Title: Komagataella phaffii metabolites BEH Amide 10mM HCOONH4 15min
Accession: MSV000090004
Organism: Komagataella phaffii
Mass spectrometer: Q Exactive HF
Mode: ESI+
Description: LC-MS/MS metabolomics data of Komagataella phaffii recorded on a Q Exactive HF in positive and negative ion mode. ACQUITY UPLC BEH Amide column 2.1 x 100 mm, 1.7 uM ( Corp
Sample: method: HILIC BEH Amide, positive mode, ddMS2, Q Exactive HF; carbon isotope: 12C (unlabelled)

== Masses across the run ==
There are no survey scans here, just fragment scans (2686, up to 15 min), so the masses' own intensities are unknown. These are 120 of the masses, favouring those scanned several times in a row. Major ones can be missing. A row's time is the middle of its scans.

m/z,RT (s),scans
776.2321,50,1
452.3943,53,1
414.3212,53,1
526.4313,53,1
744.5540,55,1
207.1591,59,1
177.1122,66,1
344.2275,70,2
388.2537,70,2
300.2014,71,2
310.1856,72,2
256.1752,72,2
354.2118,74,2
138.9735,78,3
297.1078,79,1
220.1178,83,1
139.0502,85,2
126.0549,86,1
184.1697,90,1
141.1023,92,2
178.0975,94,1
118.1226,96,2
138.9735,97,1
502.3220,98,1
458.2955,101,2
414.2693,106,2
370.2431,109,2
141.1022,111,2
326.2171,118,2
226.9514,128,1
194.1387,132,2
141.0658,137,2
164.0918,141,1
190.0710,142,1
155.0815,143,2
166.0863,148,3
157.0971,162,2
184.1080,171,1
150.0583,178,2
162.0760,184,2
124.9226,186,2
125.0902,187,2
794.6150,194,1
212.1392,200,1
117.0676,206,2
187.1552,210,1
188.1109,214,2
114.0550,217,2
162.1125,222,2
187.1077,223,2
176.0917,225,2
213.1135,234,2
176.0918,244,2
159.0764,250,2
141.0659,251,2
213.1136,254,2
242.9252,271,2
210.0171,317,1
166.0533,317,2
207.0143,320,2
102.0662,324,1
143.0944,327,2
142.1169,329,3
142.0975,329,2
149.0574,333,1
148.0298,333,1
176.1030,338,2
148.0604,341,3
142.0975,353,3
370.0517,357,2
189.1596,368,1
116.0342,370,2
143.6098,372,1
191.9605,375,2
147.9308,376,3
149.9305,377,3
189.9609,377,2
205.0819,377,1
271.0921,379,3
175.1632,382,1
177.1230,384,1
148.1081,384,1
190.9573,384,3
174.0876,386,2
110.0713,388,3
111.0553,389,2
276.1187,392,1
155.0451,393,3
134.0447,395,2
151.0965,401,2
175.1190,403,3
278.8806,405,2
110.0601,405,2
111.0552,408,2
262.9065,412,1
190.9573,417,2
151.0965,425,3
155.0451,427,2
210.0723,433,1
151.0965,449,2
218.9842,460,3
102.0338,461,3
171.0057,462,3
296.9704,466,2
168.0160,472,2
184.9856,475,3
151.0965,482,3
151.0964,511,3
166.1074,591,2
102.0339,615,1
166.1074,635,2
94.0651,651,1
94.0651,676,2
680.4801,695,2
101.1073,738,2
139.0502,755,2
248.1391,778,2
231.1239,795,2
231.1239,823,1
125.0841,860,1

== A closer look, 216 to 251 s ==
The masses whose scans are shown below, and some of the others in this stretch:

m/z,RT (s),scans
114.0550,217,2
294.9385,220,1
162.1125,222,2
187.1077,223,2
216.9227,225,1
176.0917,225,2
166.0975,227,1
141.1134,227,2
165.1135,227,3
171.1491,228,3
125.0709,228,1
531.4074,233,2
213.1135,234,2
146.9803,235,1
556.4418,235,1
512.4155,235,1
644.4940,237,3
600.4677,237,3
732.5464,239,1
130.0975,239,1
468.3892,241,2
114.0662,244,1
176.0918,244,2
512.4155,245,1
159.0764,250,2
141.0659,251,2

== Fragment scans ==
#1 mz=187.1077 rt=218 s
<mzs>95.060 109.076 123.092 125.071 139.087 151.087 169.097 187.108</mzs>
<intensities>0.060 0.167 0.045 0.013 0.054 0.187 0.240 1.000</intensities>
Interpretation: C8H15N2O3+; most likely C8H14N2O3 as [M+H]+. No structure assigned. Class: Azoles.
Assigned peaks: 95.060 = C5H7N2+; 109.076 = C6H9N2+; 123.092 = C7H11N2+; 125.071 = C6H9N2O+; 139.087 = C7H11N2O+; 151.087 = C8H11N2O+; 169.097 = C8H13N2O2+; 187.108 = C8H15N2O3+ (precursor)

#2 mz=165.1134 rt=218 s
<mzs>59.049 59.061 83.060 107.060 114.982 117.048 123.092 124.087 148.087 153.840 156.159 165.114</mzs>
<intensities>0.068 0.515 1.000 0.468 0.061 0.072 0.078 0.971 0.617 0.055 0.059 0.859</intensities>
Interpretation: Ion formula C8H13N4+; adduct and structure open.
Assigned peaks: 59.061 = C2H7N2+; 83.060 = C4H7N2+; 107.060 = C6H7N2+; 123.092 = C7H11N2+; 124.087 = C6H10N3+; 148.087 = C8H10N3+; 165.114 = C8H13N4+ (precursor)

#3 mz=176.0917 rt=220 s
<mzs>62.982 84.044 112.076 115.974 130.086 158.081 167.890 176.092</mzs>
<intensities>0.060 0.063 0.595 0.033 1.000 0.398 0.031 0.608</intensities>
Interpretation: Tentatively 2-(ethylamino)pentanedioic acid, CCNC(CCC(=O)O)C(=O)O (C7H13NO4, [M+H]+). Class: Carboxylic acids and derivatives.
Assigned peaks: 84.044 = C4H6NO+; 112.076 = C6H10NO+; 130.086 = C6H12NO2+; 158.081 = C7H12NO3+; 176.092 = C7H14NO4+ (precursor)
Possible structures for C7H13NO4 [M+H]+ (probability): 2-(ethylamino)pentanedioic acid, CCNC(CCC(=O)O)C(=O)O, p=0.53; none of these, p=0.47

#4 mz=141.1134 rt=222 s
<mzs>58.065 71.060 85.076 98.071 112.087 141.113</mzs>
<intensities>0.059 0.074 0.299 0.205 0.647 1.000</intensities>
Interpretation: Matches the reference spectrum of Methenamine. Formula C6H12N4, ion [M+H]+, structure C1N2CN3CN1CN(C2)C3. Stereochemistry is not determined. Class: Triazinanes.
Assigned peaks: 58.065 = C3H8N+; 71.060 = C3H7N2+; 85.076 = C4H9N2+; 98.071 = C4H8N3+; 112.087 = C5H10N3+; 141.113 = C6H13N4+ (precursor)

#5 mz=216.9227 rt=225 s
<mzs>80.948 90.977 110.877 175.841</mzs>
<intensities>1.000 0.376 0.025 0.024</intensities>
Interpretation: Reads as inorganic or metal-containing ion.

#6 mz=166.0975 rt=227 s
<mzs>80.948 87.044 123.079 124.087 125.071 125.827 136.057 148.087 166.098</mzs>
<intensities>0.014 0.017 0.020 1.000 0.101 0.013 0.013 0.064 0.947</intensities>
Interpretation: Ion formula C8H12N3O+; adduct and structure open. Class: Organonitrogen compounds.
Assigned peaks: 124.087 = C6H10N3+; 125.071 = C6H9N2O+; 148.087 = C8H10N3+; 166.098 = C8H12N3O+ (precursor)

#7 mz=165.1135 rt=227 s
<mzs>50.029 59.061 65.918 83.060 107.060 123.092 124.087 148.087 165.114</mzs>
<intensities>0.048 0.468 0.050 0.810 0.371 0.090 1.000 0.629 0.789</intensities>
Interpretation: Ion formula C8H13N4+; adduct and structure open.
Assigned peaks: 59.061 = C2H7N2+; 83.060 = C4H7N2+; 107.060 = C6H7N2+; 123.092 = C7H11N2+; 124.087 = C6H10N3+; 148.087 = C8H10N3+; 165.114 = C8H13N4+ (precursor)

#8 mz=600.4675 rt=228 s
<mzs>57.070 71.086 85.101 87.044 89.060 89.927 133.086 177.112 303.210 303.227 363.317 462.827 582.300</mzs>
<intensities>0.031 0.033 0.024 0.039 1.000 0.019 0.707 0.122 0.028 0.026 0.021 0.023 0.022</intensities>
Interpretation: [M+NH4]+ of C30H62O10: Polidocanol, CCCCCCCCCCCCOCCOCCOCCOCCOCCOCCOCCOCCOCCO, or an isomer much like it. Class: Organooxygen compounds.
Assigned peaks: 89.060 = C4H9O2+; 133.086 = C6H13O3+; 177.112 = C8H17O4+
Possible structures for C30H62O10 [M+NH4]+ (probability): Polidocanol, CCCCCCCCCCCCOCCOCCOCCOCCOCCOCCOCCOCCOCCO, p=0.44; none of these, p=0.56

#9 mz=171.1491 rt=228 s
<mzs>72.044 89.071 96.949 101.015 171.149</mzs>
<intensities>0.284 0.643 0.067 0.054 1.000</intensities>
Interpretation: C9H19N2O+; most likely C9H18N2O as [M+H]+. No structure assigned.
Assigned peaks: 72.044 = C3H6NO+; 89.071 = C3H9N2O+; 171.149 = C9H19N2O+ (precursor)
Possible structures for C9H18N2O [M+H]+ (probability): 3-Cyclohexyl-1,1-dimethylurea, CN(C)C(=O)NC1CCCCC1, p=0.28; none of these, p=0.72

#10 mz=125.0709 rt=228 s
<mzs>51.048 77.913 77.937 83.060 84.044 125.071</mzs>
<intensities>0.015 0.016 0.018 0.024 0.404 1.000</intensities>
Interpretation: Ion formula C6H9N2O+; adduct and structure open.
Assigned peaks: 83.060 = C4H7N2+; 84.044 = C4H6NO+; 125.071 = C6H9N2O+ (precursor)

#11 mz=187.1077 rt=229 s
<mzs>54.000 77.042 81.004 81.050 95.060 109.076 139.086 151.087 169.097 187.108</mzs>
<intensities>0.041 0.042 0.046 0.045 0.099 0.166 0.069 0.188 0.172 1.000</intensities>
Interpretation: C8H15N2O3+; most likely C8H14N2O3 as [M+H]+. No structure assigned. Class: Azoles.
Assigned peaks: 95.060 = C5H7N2+; 109.076 = C6H9N2+; 139.086 = C7H11N2O+; 151.087 = C8H11N2O+; 169.097 = C8H13N2O2+; 187.108 = C8H15N2O3+ (precursor)

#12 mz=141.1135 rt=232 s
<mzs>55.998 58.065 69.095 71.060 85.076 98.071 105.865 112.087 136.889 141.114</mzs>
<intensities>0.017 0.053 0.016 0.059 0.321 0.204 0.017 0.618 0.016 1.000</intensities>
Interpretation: Methenamine, C6H12N4, [M+H]+, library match (level 2). SMILES C1N2CN3CN1CN(C2)C3. (Organoheterocyclic compounds / Triazinanes).
Assigned peaks: 58.065 = C3H8N+; 71.060 = C3H7N2+; 85.076 = C4H9N2+; 98.071 = C4H8N3+; 112.087 = C5H10N3+; 141.114 = C6H13N4+ (precursor)

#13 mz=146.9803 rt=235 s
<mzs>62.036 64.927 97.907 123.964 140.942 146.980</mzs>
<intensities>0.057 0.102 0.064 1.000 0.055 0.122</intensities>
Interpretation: Reads as inorganic or metal-containing ion.

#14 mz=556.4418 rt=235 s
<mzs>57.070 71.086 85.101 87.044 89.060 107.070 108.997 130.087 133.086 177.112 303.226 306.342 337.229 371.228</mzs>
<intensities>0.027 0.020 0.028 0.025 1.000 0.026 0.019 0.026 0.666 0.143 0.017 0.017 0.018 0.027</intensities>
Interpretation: Tentatively Octaethylene glycol monododecyl ether, CCCCCCCCCCCCOCCOCCOCCOCCOCCOCCOCCOCCO or a related isomer (C28H58O9, [M+NH4]+). Class: Organooxygen compounds.
Assigned peaks: 89.060 = C4H9O2+; 133.086 = C6H13O3+; 177.112 = C8H17O4+
Possible structures for C28H58O9 [M+NH4]+ (probability): Octaethylene glycol monododecyl ether, CCCCCCCCCCCCOCCOCCOCCOCCOCCOCCOCCOCCO, p=0.41; none of these, p=0.59

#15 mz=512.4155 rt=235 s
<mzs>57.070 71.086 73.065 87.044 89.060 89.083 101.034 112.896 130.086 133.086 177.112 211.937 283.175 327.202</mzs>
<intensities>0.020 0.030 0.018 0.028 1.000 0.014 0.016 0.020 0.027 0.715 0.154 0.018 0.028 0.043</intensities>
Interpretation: C26H58NO8+; most likely C26H54O8 as [M+NH4]+. No structure assigned. Class: Organooxygen compounds.
Assigned peaks: 89.060 = C4H9O2+; 133.086 = C6H13O3+; 177.112 = C8H17O4+; 327.202 = C14H31O8+

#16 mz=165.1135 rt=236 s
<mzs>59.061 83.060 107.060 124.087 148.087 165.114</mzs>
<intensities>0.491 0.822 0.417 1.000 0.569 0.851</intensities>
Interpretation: Ion formula C8H13N4+; adduct and structure open.
Assigned peaks: 59.061 = C2H7N2+; 83.060 = C4H7N2+; 107.060 = C6H7N2+; 124.087 = C6H10N3+; 148.087 = C8H10N3+; 165.114 = C8H13N4+ (precursor)

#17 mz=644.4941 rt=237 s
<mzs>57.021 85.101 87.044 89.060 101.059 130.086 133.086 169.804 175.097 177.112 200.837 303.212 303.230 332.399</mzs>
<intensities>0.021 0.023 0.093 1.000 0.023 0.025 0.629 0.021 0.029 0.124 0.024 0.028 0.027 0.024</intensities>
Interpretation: C32H70NO11+; most likely C32H66O11 as [M+NH4]+. No structure assigned. Class: Organooxygen compounds.
Assigned peaks: 87.044 = C4H7O2+; 89.060 = C4H9O2+; 133.086 = C6H13O3+; 177.112 = C8H17O4+
Possible structures for C32H66O11 [M+NH4]+ (probability): CCCCCCCCCCCCOCCOCCOCCOCCOCCOCCOCCOCCOCCOCCO, p=0.20; CC(C)CC(C)CC(CC(C)C)OCCOCCOCCOCCOCCOCCOCCOCCOCCOCCO, p=0.06; CCCCCCCCCCC(C)OCCOCCOCCOCCOCCOCCOCCOCCOCCOCCO (in silico), p=0.04; none of these, p=0.70

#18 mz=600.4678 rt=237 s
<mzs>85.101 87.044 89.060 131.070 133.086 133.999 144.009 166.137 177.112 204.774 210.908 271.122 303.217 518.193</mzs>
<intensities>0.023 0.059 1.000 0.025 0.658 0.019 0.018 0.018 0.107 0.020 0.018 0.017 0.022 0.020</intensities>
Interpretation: [M+NH4]+ of C30H62O10: Polidocanol, CCCCCCCCCCCCOCCOCCOCCOCCOCCOCCOCCOCCOCCO, or an isomer much like it. Class: Organooxygen compounds.
Assigned peaks: 87.044 = C4H7O2+; 89.060 = C4H9O2+; 133.086 = C6H13O3+; 177.112 = C8H17O4+
Possible structures for C30H62O10 [M+NH4]+ (probability): Polidocanol, CCCCCCCCCCCCOCCOCCOCCOCCOCCOCCOCCOCCOCCO, p=0.44; none of these, p=0.56

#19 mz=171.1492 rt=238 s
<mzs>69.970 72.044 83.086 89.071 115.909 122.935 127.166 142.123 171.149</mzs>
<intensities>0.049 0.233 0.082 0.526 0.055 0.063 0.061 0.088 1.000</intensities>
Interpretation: Tentatively 3-Cyclohexyl-1,1-dimethylurea, CN(C)C(=O)NC1CCCCC1 or a related isomer (C9H18N2O, [M+H]+).
Assigned peaks: 72.044 = C3H6NO+; 83.086 = C6H11+; 89.071 = C3H9N2O+; 142.123 = C8H16NO+; 171.149 = C9H19N2O+ (precursor)
Possible structures for C9H18N2O [M+H]+ (probability): 3-Cyclohexyl-1,1-dimethylurea, CN(C)C(=O)NC1CCCCC1, p=0.32; none of these, p=0.68

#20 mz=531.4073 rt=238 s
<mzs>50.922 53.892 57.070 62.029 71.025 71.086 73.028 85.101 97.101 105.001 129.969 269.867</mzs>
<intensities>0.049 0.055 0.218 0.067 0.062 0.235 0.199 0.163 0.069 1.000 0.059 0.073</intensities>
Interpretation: Likely CCCCCCCCCCCCOC(=O)CCSCCC(=O)OCCCCCCC(O)CCCCC or a close isomer (C30H58O5S, [M+H]+). Class: Carboxylic acids and derivatives.
Assigned peaks: 57.070 = C4H9+; 71.086 = C5H11+; 73.028 = C3H5O2+; 85.101 = C6H13+; 97.101 = C7H13+; 105.001 = C3H5O2S+

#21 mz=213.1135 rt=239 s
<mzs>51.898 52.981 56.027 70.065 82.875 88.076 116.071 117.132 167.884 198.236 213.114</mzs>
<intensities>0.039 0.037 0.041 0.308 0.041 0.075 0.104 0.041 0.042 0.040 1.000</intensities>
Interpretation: Best ion formula, uncertain: C12H13N4+. This scan alone may not settle the call.

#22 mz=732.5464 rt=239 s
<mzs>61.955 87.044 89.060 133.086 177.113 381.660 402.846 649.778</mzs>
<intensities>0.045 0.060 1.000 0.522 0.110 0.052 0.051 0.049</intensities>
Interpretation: Tentatively CCCCCCCCCCCCOCCOCCOCCOCCOCCOCCOCCOCCOCCOCCOCCOCCO or a related isomer (C36H74O13, [M+NH4]+). Class: Organooxygen compounds.
Assigned peaks: 87.044 = C4H7O2+; 89.060 = C4H9O2+; 133.086 = C6H13O3+; 177.113 = C8H17O4+
Possible structures for C36H74O13 [M+NH4]+ (probability): CCCCCCCCCCCCOCCOCCOCCOCCOCCOCCOCCOCCOCCOCCOCCOCCO, p=0.35; CCCCCCCCCCCCC(O)COCCOCCOCCOCCOCCOCCOCCOCCOCCOCCOCCO, p=0.03; none of these, p=0.62

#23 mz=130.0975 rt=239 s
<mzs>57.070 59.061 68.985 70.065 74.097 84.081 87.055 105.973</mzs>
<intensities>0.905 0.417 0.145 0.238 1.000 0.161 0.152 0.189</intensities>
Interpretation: Ion formula C5H12N3O+; adduct and structure open.
Assigned peaks: 57.070 = C4H9+; 59.061 = C2H7N2+; 70.065 = C4H8N+; 74.097 = C4H12N+; 87.055 = C3H7N2O+

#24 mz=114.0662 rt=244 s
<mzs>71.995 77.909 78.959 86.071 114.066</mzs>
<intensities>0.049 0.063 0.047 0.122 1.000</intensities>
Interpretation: C4H8N3O+; most likely C4H7N3O as [M+H]+. No structure assigned.

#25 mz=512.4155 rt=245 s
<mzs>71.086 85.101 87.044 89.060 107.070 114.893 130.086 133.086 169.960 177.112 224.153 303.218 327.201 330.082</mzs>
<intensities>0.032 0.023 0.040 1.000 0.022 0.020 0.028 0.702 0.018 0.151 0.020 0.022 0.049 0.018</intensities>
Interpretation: C26H58NO8+; most likely C26H54O8 as [M+NH4]+. No structure assigned. Class: Organooxygen compounds.
Assigned peaks: 89.060 = C4H9O2+; 133.086 = C6H13O3+; 177.112 = C8H17O4+; 327.201 = C14H31O8+

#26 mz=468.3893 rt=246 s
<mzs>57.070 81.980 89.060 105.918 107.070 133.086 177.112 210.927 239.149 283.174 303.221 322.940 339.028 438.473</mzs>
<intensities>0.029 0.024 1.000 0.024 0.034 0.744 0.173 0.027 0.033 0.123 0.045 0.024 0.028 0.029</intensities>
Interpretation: C24H54NO7+; most likely C24H50O7 as [M+NH4]+. No structure assigned. Class: Organooxygen compounds.
Possible structures for C24H50O7 [M+NH4]+ (probability): Hexaethylene glycol monododecyl ether, CCCCCCCCCCCCOCCOCCOCCOCCOCCOCCO, p=0.09; CCCCCCCCCCC(C)OCCOCCOCCOCCOCCOCCO (in silico), p=0.05; CCCCCCCC(CCCC)OCCOCCOCCOCCOCCOCCO, p=0.04; none of these, p=0.82

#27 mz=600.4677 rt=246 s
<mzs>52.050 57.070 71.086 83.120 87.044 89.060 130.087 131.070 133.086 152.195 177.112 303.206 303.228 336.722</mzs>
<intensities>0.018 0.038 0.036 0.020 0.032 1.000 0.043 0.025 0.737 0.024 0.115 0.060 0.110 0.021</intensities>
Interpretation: [M+NH4]+ of C30H62O10: Polidocanol, CCCCCCCCCCCCOCCOCCOCCOCCOCCOCCOCCOCCOCCO, or an isomer much like it. Class: Organooxygen compounds.
Assigned peaks: 89.060 = C4H9O2+; 133.086 = C6H13O3+; 177.112 = C8H17O4+
Possible structures for C30H62O10 [M+NH4]+ (probability): Polidocanol, CCCCCCCCCCCCOCCOCCOCCOCCOCCOCCOCCOCCOCCO, p=0.42; none of these, p=0.58

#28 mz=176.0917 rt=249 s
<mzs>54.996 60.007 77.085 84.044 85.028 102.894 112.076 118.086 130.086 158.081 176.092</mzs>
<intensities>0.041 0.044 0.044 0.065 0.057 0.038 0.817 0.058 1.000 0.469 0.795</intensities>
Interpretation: Level 2: C7H13NO4 | [M+H]+ | CCNC(CCC(=O)O)C(=O)O.
Assigned peaks: 84.044 = C4H6NO+; 85.028 = C4H5O2+; 112.076 = C6H10NO+; 130.086 = C6H12NO2+; 158.081 = C7H12NO3+; 176.092 = C7H14NO4+ (precursor)

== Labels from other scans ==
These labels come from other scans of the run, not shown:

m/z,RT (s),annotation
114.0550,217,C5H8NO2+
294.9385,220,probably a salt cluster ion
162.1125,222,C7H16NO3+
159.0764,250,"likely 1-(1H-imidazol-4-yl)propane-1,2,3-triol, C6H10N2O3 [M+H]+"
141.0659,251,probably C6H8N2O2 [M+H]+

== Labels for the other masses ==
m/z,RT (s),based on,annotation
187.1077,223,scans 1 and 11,probably C8H14N2O3 [M+H]+
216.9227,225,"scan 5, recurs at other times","probably an inorganic or metal-containing ion (perhaps background, or a peak's tail)"
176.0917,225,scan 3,"tentatively 2-(ethylamino)pentanedioic acid, C7H13NO4 [M+H]+"
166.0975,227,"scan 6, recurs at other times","C8H12N3O+ (perhaps background, or a peak's tail)"
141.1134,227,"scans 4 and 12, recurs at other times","putatively Methenamine, C6H12N4 [M+H]+, usually a lab contaminant (perhaps background, or a peak's tail)"
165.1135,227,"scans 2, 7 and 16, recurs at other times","C8H13N4+ (perhaps background, or a peak's tail)"
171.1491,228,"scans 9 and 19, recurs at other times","tentatively 3-Cyclohexyl-1,1-dimethylurea or an isomer, C9H18N2O [M+H]+ (perhaps background, or a peak's tail)"
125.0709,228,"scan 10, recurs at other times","C6H9N2O+ (perhaps background, or a peak's tail)"
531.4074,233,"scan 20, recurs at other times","likely CCCCCCCCCCCCOC(=O)CCSCCC(=O)OCCCCCCC(O)CCCCC or an isomer, C30H58O5S [M+H]+, usually a lab contaminant (perhaps background, or a peak's tail)"
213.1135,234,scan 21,tentatively C12H13N4+
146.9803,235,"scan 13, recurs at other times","probably an inorganic or metal-containing ion (perhaps background, or a peak's tail)"
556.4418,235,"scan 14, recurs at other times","tentatively Octaethylene glycol monododecyl ether or an isomer, C28H58O9 [M+NH4]+, usually a lab contaminant (perhaps background, or a peak's tail)"
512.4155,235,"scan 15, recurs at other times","probably C26H54O8 [M+NH4]+ (perhaps background, or a peak's tail)"
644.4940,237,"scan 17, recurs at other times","probably C32H66O11 [M+NH4]+ (perhaps background, or a peak's tail)"
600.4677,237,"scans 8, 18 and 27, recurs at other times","Polidocanol or an isomer, C30H62O10 [M+NH4]+, usually a lab contaminant (perhaps background, or a peak's tail)"
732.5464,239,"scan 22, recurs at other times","tentatively CCCCCCCCCCCCOCCOCCOCCOCCOCCOCCOCCOCCOCCOCCOCCOCCO or an isomer, C36H74O13 [M+NH4]+, usually a lab contaminant (perhaps background, or a peak's tail)"
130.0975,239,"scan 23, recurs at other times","C5H12N3O+ (perhaps background, or a peak's tail)"
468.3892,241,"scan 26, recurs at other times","probably C24H50O7 [M+NH4]+ (perhaps background, or a peak's tail)"
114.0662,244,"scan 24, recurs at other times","probably C4H7N3O [M+H]+ (perhaps background, or a peak's tail)"
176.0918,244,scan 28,"putatively CCNC(CCC(=O)O)C(=O)O, C7H13NO4 [M+H]+"
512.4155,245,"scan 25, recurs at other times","probably C26H54O8 [M+NH4]+ (perhaps background, or a peak's tail)"